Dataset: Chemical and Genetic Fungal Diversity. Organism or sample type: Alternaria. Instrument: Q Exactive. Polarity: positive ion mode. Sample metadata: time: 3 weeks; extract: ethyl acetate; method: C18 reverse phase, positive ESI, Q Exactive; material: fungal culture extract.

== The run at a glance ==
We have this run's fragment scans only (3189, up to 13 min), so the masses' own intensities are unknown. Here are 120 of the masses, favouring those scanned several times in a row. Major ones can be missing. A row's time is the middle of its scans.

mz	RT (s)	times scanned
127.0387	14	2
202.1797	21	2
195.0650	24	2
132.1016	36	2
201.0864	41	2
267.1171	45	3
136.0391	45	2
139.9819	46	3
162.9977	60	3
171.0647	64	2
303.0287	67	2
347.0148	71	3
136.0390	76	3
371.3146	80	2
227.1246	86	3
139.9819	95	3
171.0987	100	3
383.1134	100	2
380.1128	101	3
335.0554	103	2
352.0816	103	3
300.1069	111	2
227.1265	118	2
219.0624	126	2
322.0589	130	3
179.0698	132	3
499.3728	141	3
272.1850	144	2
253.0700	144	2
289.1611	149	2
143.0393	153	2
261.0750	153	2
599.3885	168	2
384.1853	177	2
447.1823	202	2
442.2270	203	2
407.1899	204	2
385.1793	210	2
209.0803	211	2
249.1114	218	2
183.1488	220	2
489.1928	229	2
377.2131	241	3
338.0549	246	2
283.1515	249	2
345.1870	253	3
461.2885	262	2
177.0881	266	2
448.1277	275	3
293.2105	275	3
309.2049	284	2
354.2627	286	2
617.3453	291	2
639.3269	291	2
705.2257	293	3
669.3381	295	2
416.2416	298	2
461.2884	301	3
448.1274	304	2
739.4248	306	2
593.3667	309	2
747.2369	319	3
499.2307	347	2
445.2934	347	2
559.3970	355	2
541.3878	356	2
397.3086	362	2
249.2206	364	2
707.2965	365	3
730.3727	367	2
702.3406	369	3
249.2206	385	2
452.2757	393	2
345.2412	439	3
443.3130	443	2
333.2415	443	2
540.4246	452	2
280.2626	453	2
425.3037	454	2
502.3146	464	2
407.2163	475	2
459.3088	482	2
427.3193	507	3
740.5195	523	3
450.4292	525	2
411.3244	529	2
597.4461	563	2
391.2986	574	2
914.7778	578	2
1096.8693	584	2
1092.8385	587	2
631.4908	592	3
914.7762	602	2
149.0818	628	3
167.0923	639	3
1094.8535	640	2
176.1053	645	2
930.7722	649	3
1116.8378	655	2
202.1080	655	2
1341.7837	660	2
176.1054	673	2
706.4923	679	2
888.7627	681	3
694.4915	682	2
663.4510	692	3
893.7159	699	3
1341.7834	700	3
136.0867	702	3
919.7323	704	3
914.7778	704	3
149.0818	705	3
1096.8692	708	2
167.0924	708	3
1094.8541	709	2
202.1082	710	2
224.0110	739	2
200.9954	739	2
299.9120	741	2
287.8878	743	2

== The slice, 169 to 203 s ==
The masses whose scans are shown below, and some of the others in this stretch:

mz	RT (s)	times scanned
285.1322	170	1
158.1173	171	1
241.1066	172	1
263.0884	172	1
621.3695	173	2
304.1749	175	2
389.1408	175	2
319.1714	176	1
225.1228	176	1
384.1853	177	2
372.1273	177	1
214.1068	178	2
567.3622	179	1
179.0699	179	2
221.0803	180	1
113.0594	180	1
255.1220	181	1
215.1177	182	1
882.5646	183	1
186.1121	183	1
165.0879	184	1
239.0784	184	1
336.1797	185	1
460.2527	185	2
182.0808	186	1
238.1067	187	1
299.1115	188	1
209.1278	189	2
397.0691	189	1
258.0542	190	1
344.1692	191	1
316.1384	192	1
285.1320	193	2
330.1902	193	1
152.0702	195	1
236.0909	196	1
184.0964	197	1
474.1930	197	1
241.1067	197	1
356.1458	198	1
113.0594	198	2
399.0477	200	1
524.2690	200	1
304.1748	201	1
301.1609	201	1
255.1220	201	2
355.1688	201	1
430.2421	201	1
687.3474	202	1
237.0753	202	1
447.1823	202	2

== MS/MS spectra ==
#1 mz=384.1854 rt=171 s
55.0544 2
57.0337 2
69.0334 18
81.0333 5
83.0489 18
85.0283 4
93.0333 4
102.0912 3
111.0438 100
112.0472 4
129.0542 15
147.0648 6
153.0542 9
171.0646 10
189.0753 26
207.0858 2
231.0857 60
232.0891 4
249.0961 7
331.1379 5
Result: C15H30NO10+; most likely C15H26O10 as [M+NH4]+. No structure assigned. Confidence 0.98.
Peak assignments:
- 69.0334 C4H5O+
- 81.0333 C5H5O+
- 83.0489 C5H7O+
- 111.0438 C6H7O2+
- 129.0542 C6H9O3+
- 147.0648 C6H11O4+
- 153.0542 C8H9O3+
- 171.0646 C8H11O4+
- 189.0753 C8H13O5+
- 249.0961 C10H17O7+
- 331.1379 C15H23O8+ loss of 2 H2O + NH3

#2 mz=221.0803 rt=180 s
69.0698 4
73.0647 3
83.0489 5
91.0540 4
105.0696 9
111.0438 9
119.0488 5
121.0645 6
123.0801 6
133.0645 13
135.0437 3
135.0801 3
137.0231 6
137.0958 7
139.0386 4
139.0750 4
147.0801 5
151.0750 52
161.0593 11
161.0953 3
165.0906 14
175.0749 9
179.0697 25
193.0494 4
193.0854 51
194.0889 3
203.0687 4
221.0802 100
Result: Ion formula C12H13O4+; adduct and structure open. Confidence 1.00.
Peak assignments:
- 69.0698 C5H9+
- 73.0647 C4H9O+
- 83.0489 C5H7O+
- 91.0540 C7H7+
- 105.0696 C8H9+
- 111.0438 C6H7O2+
- 119.0488 C8H7O+
- 121.0645 C8H9O+
- 123.0801 C8H11O+ loss of C4H2O3
- 133.0645 C9H9O+ loss of C3H4O3
- 135.0437 C8H7O2+ loss of C4H6O2
- 135.0801 C9H11O+ loss of C3H2O3
- 137.0231 C7H5O3+ loss of C5H8O
- 137.0958 C9H13O+ loss of C3O3
- 139.0386 C7H7O3+ loss of C5H6O
- 139.0750 C8H11O2+ loss of C4H2O2
- 147.0801 C10H11O+ loss of C2H2O3
- 151.0750 C9H11O2+ loss of C3H2O2
- 161.0593 C10H9O2+ loss of C2H4O2
- 165.0906 C10H13O2+ loss of C2O2
- 175.0749 C11H11O2+ loss of CH2O2
- 179.0697 C10H11O3+ loss of C2H2O
- 193.0494 C10H9O4+ loss of C2H4
- 193.0854 C11H13O3+ loss of CO
- 221.0802 C12H13O4+ precursor

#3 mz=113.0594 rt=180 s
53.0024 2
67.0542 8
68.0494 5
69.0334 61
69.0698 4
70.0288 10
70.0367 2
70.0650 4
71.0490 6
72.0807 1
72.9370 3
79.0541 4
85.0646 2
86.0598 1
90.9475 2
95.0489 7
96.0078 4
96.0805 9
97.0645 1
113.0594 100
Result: Ion formula C6H9O2+; adduct and structure open. May be an in-source fragment. Confidence 1.00.
Peak assignments:
- 67.0542 C5H7+ loss of CH2O2
- 69.0334 C4H5O+ loss of C2H4O
- 69.0698 C5H9+ loss of CO2
- 71.0490 C4H7O+ loss of C2H2O
- 85.0646 C5H9O+ loss of CO
- 95.0489 C6H7O+ loss of H2O
- 113.0594 C6H9O2+ precursor

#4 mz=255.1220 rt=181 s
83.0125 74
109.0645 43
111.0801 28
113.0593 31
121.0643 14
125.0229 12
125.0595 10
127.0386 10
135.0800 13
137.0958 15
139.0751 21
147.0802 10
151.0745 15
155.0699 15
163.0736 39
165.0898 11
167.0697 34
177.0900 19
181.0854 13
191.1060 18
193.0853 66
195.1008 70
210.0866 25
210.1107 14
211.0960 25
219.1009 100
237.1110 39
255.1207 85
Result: C13H19O5+; most likely C13H18O5 as [M+H]+. No structure assigned. Confidence 0.98.
Possible structures for C13H18O5 [M+H]+ (probability):
- CC(=CC(C)(O)C(C)O)c1cc(O)c(C)c(=O)o1 (in silico), p=11%
- something else, p=89%
Peak assignments:
- 83.0125 C4H3O2+
- 109.0645 C7H9O+
- 111.0801 C7H11O+
- 113.0593 C6H9O2+
- 121.0643 C8H9O+
- 125.0229 C6H5O3+
- 125.0595 C7H9O2+
- 127.0386 C6H7O3+
- 135.0800 C9H11O+
- 137.0958 C9H13O+
- 139.0751 C8H11O2+
- 147.0802 C10H11O+
- 151.0745 C9H11O2+
- 155.0699 C8H11O3+
- 165.0898 C10H13O2+ loss of C3H6O3
- 167.0697 C9H11O3+ loss of C4H8O2
- 177.0900 C11H13O2+ loss of C2H6O3
- 181.0854 C10H13O3+ loss of C3H6O2
- 191.1060 C12H15O2+ loss of CH2O2 + H2O
- 193.0853 C11H13O3+ loss of C2H6O2
- 195.1008 C11H15O3+ loss of C2H4O2
- 211.0960 C11H15O4+ loss of C2H4O
- 219.1009 C13H15O3+ loss of 2 H2O
- 237.1110 C13H17O4+ loss of H2O
- 255.1207 C13H19O5+ precursor

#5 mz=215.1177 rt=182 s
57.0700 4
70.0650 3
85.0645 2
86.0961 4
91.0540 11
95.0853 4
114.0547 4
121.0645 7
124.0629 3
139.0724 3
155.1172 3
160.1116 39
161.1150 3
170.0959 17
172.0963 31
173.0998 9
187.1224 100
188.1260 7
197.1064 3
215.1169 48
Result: Ion formula C13H15N2O+; adduct and structure open. Confidence 0.97.
Peak assignments:
- 91.0540 C7H7+
- 121.0645 C8H9O+ loss of C5H6N2
- 160.1116 C11H14N+ loss of C2HNO
- 170.0959 C12H12N+ loss of CH3NO
- 187.1224 C12H15N2+ loss of CO
- 215.1169 C13H15N2O+ precursor

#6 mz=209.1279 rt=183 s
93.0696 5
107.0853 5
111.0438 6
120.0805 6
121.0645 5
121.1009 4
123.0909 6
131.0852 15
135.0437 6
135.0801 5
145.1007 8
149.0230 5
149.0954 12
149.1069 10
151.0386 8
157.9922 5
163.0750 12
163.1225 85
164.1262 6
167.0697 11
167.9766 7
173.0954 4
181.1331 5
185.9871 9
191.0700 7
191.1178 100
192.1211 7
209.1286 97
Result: Ion formula C11H17N2O2+; adduct and structure open. Confidence 0.99.
Peak assignments:
- 93.0696 C7H9+
- 107.0853 C8H11+
- 111.0438 C6H7O2+ loss of C5H10N2
- 120.0805 C8H10N+ loss of C3H7NO2
- 121.0645 C8H9O+ loss of C3H8N2O
- 123.0909 C7H11N2+ loss of C4H6O2
- 131.0852 C10H11+ loss of CH6N2O2
- 135.0437 C8H7O2+ loss of C3H10N2
- 135.0801 C9H11O+ loss of C2H6N2O
- 149.0954 C10H13O+ loss of CH4N2O
- 149.1069 C9H13N2+ loss of C2H4O2
- 163.0750 C10H11O2+ loss of CH6N2
- 163.1225 C10H15N2+ loss of CH2O2
- 181.1331 C10H17N2O+ loss of CO
- 191.1178 C11H15N2O+ loss of H2O
- 209.1286 C11H17N2O2+ precursor

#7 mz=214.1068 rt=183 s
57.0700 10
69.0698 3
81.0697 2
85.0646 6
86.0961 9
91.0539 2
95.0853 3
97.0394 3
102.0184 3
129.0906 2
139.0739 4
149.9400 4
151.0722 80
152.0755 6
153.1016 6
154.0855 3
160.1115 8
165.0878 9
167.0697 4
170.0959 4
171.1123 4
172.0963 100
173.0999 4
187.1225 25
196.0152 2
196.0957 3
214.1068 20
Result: C10H16NO4+; most likely C10H15NO4 as [M+H]+. No structure assigned.

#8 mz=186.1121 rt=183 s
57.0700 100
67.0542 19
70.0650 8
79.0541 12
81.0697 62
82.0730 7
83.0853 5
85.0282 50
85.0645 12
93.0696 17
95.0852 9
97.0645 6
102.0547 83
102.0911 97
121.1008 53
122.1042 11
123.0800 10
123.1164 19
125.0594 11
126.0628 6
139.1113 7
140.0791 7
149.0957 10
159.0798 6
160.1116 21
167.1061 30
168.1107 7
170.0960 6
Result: C9H16NO3+; most likely C9H15NO3 as [M+H]+. No structure assigned. Confidence 0.82.
Possible structures for C9H15NO3 [M+H]+ (probability):
- CC(=O)CC(=O)NC(=O)CC(C)C (in silico), p=7%
- 2-methyl-N-(3-oxobutanoyl)butanamide, CCC(C)C(=O)NC(=O)CC(C)=O, p=6%
- N-(3-oxobutanoyl)pentanamide, CCCCC(=O)NC(=O)CC(C)=O, p=4%
- something else, p=83%
Peak assignments:
- 57.0700 C4H9+
- 67.0542 C5H7+
- 70.0650 C4H8N+
- 79.0541 C6H7+
- 81.0697 C6H9+
- 83.0853 C6H11+
- 85.0282 C4H5O2+
- 85.0645 C5H9O+
- 93.0696 C7H9+ loss of C2H7NO3
- 95.0852 C7H11+ loss of C2H5NO3
- 97.0645 C6H9O+ loss of C3H7NO2
- 102.0547 C4H8NO2+ loss of C5H8O
- 102.0911 C5H12NO+ loss of C4H4O2
- 123.0800 C8H11O+ loss of CH5NO2
- 125.0594 C7H9O2+ loss of C2H7NO

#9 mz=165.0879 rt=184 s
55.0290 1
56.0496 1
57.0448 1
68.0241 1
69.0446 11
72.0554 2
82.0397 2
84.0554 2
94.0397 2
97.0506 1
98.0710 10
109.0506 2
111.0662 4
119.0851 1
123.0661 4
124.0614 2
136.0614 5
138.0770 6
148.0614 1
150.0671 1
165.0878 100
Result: Ion formula C6H9N6+; adduct and structure open. May be an in-source fragment. Confidence 0.98.
Peak assignments:
- 55.0290 C2H3N2+
- 56.0496 C3H6N+
- 57.0448 C2H5N2+
- 69.0446 C3H5N2+ loss of C3H4N4
- 82.0397 C3H4N3+ loss of C3H5N3
- 84.0554 C3H6N3+ loss of C3H3N3
- 94.0397 C4H4N3+ loss of C2H5N3
- 98.0710 C4H8N3+ loss of C2HN3
- 109.0506 C4H5N4+ loss of C2H4N2
- 111.0662 C4H7N4+ loss of C2H2N2
- 123.0661 C5H7N4+ loss of CH2N2
- 136.0614 C5H6N5+ loss of CH3N
- 138.0770 C5H8N5+ loss of HCN
- 148.0614 C6H6N5+ loss of NH3
- 165.0878 C6H9N6+ precursor

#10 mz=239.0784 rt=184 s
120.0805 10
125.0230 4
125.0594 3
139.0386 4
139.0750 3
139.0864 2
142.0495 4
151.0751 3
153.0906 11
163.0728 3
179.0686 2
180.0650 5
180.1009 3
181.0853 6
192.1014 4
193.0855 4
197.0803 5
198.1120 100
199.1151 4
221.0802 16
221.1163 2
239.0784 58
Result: Tentative composition C12H12N2NaO2+. This ion alone may not settle the call. Much of the strong signal is not assigned to this ion.

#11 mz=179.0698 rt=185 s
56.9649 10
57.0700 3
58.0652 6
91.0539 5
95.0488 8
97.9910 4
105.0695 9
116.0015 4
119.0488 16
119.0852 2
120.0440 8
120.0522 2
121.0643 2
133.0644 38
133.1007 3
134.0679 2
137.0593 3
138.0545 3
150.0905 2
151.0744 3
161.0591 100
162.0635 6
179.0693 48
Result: C10H11O3+; most likely C10H10O3 as [M+H]+. No structure assigned. Confidence 0.87.
Peak assignments:
- 91.0539 C7H7+ loss of C3H4O3
- 95.0488 C6H7O+ loss of C4H4O2
- 105.0695 C8H9+ loss of C2H2O3
- 119.0488 C8H7O+ loss of C2H4O2
- 133.0644 C9H9O+ loss of CH2O2
- 161.0591 C10H9O2+ loss of H2O
- 179.0693 C10H11O3+ precursor

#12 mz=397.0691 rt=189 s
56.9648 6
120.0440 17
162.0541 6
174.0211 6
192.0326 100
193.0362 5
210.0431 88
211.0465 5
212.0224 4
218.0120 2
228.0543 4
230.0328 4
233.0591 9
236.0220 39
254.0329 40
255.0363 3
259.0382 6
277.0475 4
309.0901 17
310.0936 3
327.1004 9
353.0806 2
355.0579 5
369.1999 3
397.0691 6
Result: Candidate ion formulas, none certain: C16H17N2O8S+, score 0.84. If right, neutral C16H16N2O8S, [M+H]+. Under C16H17N2O8S+: assigned ions: 355.0579 C14H15N2O7S+, 309.0901 C14H17N2O4S+, 259.0382 C9H11N2O5S+, 254.0329 C7H12NO7S+, 236.0220 C7H10NO6S+, 233.0591 C8H13N2O4S+, 212.0224 C5H10NO6S+, 210.0431 C6H12NO5S+, 192.0326 C6H10NO4S+, 174.0211 C6H8NO3S+, 162.0541 C9H8NO2+, 120.0440 C7H6NO+.

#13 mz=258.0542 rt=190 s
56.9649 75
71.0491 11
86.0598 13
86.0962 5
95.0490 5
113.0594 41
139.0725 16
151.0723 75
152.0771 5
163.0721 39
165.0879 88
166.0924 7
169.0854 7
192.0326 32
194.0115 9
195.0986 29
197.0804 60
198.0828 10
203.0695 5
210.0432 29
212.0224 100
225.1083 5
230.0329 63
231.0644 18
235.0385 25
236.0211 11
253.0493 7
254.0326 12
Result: Low-mass fragments fit 113.0594 C6H9O2+, 86.0598 C4H8NO+, 71.0491 C4H7O+.

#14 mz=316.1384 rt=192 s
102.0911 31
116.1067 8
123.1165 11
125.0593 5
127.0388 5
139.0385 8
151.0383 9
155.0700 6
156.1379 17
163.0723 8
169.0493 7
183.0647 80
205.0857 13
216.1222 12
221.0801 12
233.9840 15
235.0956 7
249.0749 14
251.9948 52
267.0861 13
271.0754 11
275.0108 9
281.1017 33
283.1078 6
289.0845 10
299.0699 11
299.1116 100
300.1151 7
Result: Ion formula C14H22NO7+; adduct and structure open. Confidence 1.00.
Peak assignments:
- 123.1165 C9H15+
- 125.0593 C7H9O2+
- 127.0388 C6H7O3+
- 139.0385 C7H7O3+
- 151.0383 C8H7O3+
- 155.0700 C8H11O3+
- 156.1379 C9H18NO+
- 169.0493 C8H9O4+
- 183.0647 C9H11O4+
- 205.0857 C12H13O3+
- 216.1222 C10H18NO4+
- 221.0801 C12H13O4+
- 235.0956 C13H15O4+
- 249.0749 C13H13O5+
- 267.0861 C13H15O6+
- 281.1017 C14H17O6+ loss of H2O + NH3
- 299.1116 C14H19O7+ loss of NH3

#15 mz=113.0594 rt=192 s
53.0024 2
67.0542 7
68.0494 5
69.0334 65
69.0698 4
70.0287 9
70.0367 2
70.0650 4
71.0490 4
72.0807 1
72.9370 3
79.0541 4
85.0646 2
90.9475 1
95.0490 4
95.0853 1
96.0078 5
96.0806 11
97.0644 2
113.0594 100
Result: Ion formula C6H9O2+; adduct and structure open. May be an in-source fragment. Confidence 1.00.
Peak assignments:
- 67.0542 C5H7+ loss of CH2O2
- 69.0334 C4H5O+ loss of C2H4O
- 69.0698 C5H9+ loss of CO2
- 71.0490 C4H7O+ loss of C2H2O
- 95.0490 C6H7O+ loss of H2O
- 113.0594 C6H9O2+ precursor

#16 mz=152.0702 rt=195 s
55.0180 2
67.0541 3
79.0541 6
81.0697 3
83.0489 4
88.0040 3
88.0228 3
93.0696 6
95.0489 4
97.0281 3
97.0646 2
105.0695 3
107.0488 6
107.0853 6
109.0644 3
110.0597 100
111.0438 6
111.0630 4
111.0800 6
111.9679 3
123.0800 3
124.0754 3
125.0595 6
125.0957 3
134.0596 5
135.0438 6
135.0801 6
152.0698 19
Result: Ion formula C8H10NO2+; adduct and structure open. Confidence 1.00.
Peak assignments:
- 79.0541 C6H7+ loss of C2H3NO2
- 93.0696 C7H9+ loss of CHNO2
- 107.0488 C7H7O+ loss of CH3NO
- 110.0597 C6H8NO+ loss of C2H2O
- 111.0438 C6H7O2+ loss of C2H3N
- 125.0595 C7H9O2+ loss of HCN
- 134.0596 C8H8NO+ loss of H2O
- 135.0438 C8H7O2+ loss of NH3
- 152.0698 C8H10NO2+ precursor

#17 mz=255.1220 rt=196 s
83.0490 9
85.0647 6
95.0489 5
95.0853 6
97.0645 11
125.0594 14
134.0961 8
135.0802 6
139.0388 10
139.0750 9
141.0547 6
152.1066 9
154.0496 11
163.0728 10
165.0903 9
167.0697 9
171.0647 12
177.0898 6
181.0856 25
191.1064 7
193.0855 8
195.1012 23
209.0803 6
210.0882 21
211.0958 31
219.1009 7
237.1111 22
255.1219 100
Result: C13H19O5+; most likely C13H18O5 as [M+H]+. No structure assigned. Confidence 0.89.
Peak assignments:
- 83.0490 C5H7O+
- 85.0647 C5H9O+
- 95.0489 C6H7O+
- 95.0853 C7H11+
- 97.0645 C6H9O+
- 125.0594 C7H9O2+
- 135.0802 C9H11O+
- 139.0388 C7H7O3+
- 139.0750 C8H11O2+
- 141.0547 C7H9O3+
- 165.0903 C10H13O2+ loss of C3H6O3
- 167.0697 C9H11O3+ loss of C4H8O2
- 171.0647 C8H11O4+ loss of C5H8O
- 177.0898 C11H13O2+ loss of C2H6O3
- 181.0856 C10H13O3+ loss of C3H6O2
- 191.1064 C12H15O2+ loss of CH2O2 + H2O
- 193.0855 C11H13O3+ loss of C2H6O2
- 195.1012 C11H15O3+ loss of C2H4O2
- 209.0803 C11H13O4+ loss of C2H6O
- 210.0882 C11H14O4+•
- 211.0958 C11H15O4+ loss of C2H4O
- 219.1009 C13H15O3+ loss of 2 H2O
- 237.1111 C13H17O4+ loss of H2O
- 255.1219 C13H19O5+ precursor

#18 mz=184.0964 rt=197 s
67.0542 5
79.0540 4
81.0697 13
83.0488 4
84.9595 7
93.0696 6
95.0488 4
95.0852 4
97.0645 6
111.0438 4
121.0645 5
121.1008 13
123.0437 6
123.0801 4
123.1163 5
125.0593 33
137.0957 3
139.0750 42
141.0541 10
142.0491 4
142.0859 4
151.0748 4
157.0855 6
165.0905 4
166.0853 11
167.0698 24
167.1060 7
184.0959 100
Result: Ion formula C9H14NO3+; adduct and structure open. Confidence 1.00.
Peak assignments:
- 67.0542 C5H7+
- 79.0540 C6H7+
- 81.0697 C6H9+
- 83.0488 C5H7O+
- 93.0696 C7H9+ loss of C2H5NO3
- 95.0488 C6H7O+ loss of C3H7NO2
- 95.0852 C7H11+ loss of C2H3NO3
- 97.0645 C6H9O+ loss of C3H5NO2
- 111.0438 C6H7O2+ loss of C3H7NO
- 121.0645 C8H9O+ loss of CH5NO2
- 123.0437 C7H7O2+ loss of C2H7NO
- 123.0801 C8H11O+ loss of CH3NO2
- 125.0593 C7H9O2+ loss of C2H5NO
- 139.0750 C8H11O2+ loss of CH3NO
- 141.0541 C7H9O3+ loss of C2H5N
- 142.0491 C6H8NO3+ loss of C3H6
- 142.0859 C7H12NO2+ loss of C2H2O
- 157.0855 C8H13O3+ loss of HCN
- 166.0853 C9H12NO2+ loss of H2O
- 167.0698 C9H11O3+ loss of NH3
- 184.0959 C9H14NO3+ precursor

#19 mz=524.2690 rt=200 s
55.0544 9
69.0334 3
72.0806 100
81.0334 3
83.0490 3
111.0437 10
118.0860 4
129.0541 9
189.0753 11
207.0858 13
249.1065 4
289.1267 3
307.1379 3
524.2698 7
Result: Formula only (level 4): ion C23H42NO12+; adduct uncertain.
Peak assignments:
- 55.0544 C4H7+
- 111.0437 C6H7O2+
- 129.0541 C6H9O3+
- 189.0753 C8H13O5+
- 207.0858 C8H15O6+
- 524.2698 C23H42NO12+ precursor

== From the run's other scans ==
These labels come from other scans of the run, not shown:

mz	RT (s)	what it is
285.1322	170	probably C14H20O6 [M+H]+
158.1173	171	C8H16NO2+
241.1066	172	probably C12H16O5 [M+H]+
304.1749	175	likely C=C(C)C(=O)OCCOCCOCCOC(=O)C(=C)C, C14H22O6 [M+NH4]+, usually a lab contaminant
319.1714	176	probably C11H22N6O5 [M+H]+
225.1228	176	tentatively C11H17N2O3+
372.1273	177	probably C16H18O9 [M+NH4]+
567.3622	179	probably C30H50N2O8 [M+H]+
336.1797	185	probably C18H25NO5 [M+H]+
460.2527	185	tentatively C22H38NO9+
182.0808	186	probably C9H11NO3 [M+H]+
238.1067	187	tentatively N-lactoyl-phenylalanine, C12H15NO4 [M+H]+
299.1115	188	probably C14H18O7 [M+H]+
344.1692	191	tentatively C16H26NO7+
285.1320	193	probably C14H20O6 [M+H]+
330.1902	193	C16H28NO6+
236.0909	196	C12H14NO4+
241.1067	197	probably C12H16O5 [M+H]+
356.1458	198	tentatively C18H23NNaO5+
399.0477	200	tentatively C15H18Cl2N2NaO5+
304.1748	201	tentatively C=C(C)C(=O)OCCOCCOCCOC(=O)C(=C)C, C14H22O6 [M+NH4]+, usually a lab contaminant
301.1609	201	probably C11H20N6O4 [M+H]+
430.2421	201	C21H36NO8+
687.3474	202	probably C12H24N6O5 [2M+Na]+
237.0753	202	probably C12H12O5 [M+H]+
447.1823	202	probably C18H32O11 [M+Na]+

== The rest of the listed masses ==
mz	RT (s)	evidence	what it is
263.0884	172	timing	probably [M+Na]+ of the molecule that gives 241.1066 (C12H16O5)
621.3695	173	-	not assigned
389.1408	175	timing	probably [M+Na]+ of the molecule that gives 384.1853 (C15H26O10)
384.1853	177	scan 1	probably C15H26O10 [M+NH4]+
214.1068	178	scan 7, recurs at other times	probably C10H15NO4 [M+H]+ (perhaps background, or a peak's tail)
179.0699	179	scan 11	probably C10H10O3 [M+H]+
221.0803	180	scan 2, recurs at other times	C12H13O4+ (perhaps background, or a peak's tail)
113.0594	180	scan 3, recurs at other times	C6H9O2+ (perhaps background, or a peak's tail)
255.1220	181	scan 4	probably C13H18O5 [M+H]+
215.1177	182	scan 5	C13H15N2O+
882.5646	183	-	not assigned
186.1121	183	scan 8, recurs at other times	probably C9H15NO3 [M+H]+ (perhaps background, or a peak's tail)
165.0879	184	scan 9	C6H9N6+
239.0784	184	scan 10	tentatively C12H12N2NaO2+ (the spectrum may be mixed)
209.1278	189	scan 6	C11H17N2O2+
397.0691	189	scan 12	not assigned
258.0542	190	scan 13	not assigned
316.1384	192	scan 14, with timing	probably [M+NH4]+ of the molecule that gives 299.1115 (C14H18O7)
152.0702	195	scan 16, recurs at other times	C8H10NO2+ (perhaps background, or a peak's tail)
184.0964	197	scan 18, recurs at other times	C9H14NO3+ (perhaps background, or a peak's tail)
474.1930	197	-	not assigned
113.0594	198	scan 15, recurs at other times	C6H9O2+ (perhaps background, or a peak's tail)
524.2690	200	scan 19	C23H42NO12+
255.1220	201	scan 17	probably C13H18O5 [M+H]+
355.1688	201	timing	probably [M+Na]+ of the molecule that gives 687.3474 (C12H24N6O5)

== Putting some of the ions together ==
- At 172 s, 2 masses probably come from one molecule, C12H16O5: 241.1066 [M+H]+ and 263.0884 [M+Na]+.
- At 177 s, 2 masses probably come from one molecule, C15H26O10: 384.1853 [M+NH4]+ and 389.1408 [M+Na]+.
- At 188 s, 2 masses probably come from one molecule, C14H18O7: 299.1115 [M+H]+ and 316.1384 [M+NH4]+.
- At 202 s, 2 masses probably come from one molecule, C12H24N6O5: 687.3474 [2M+Na]+ and 355.1688 [M+Na]+.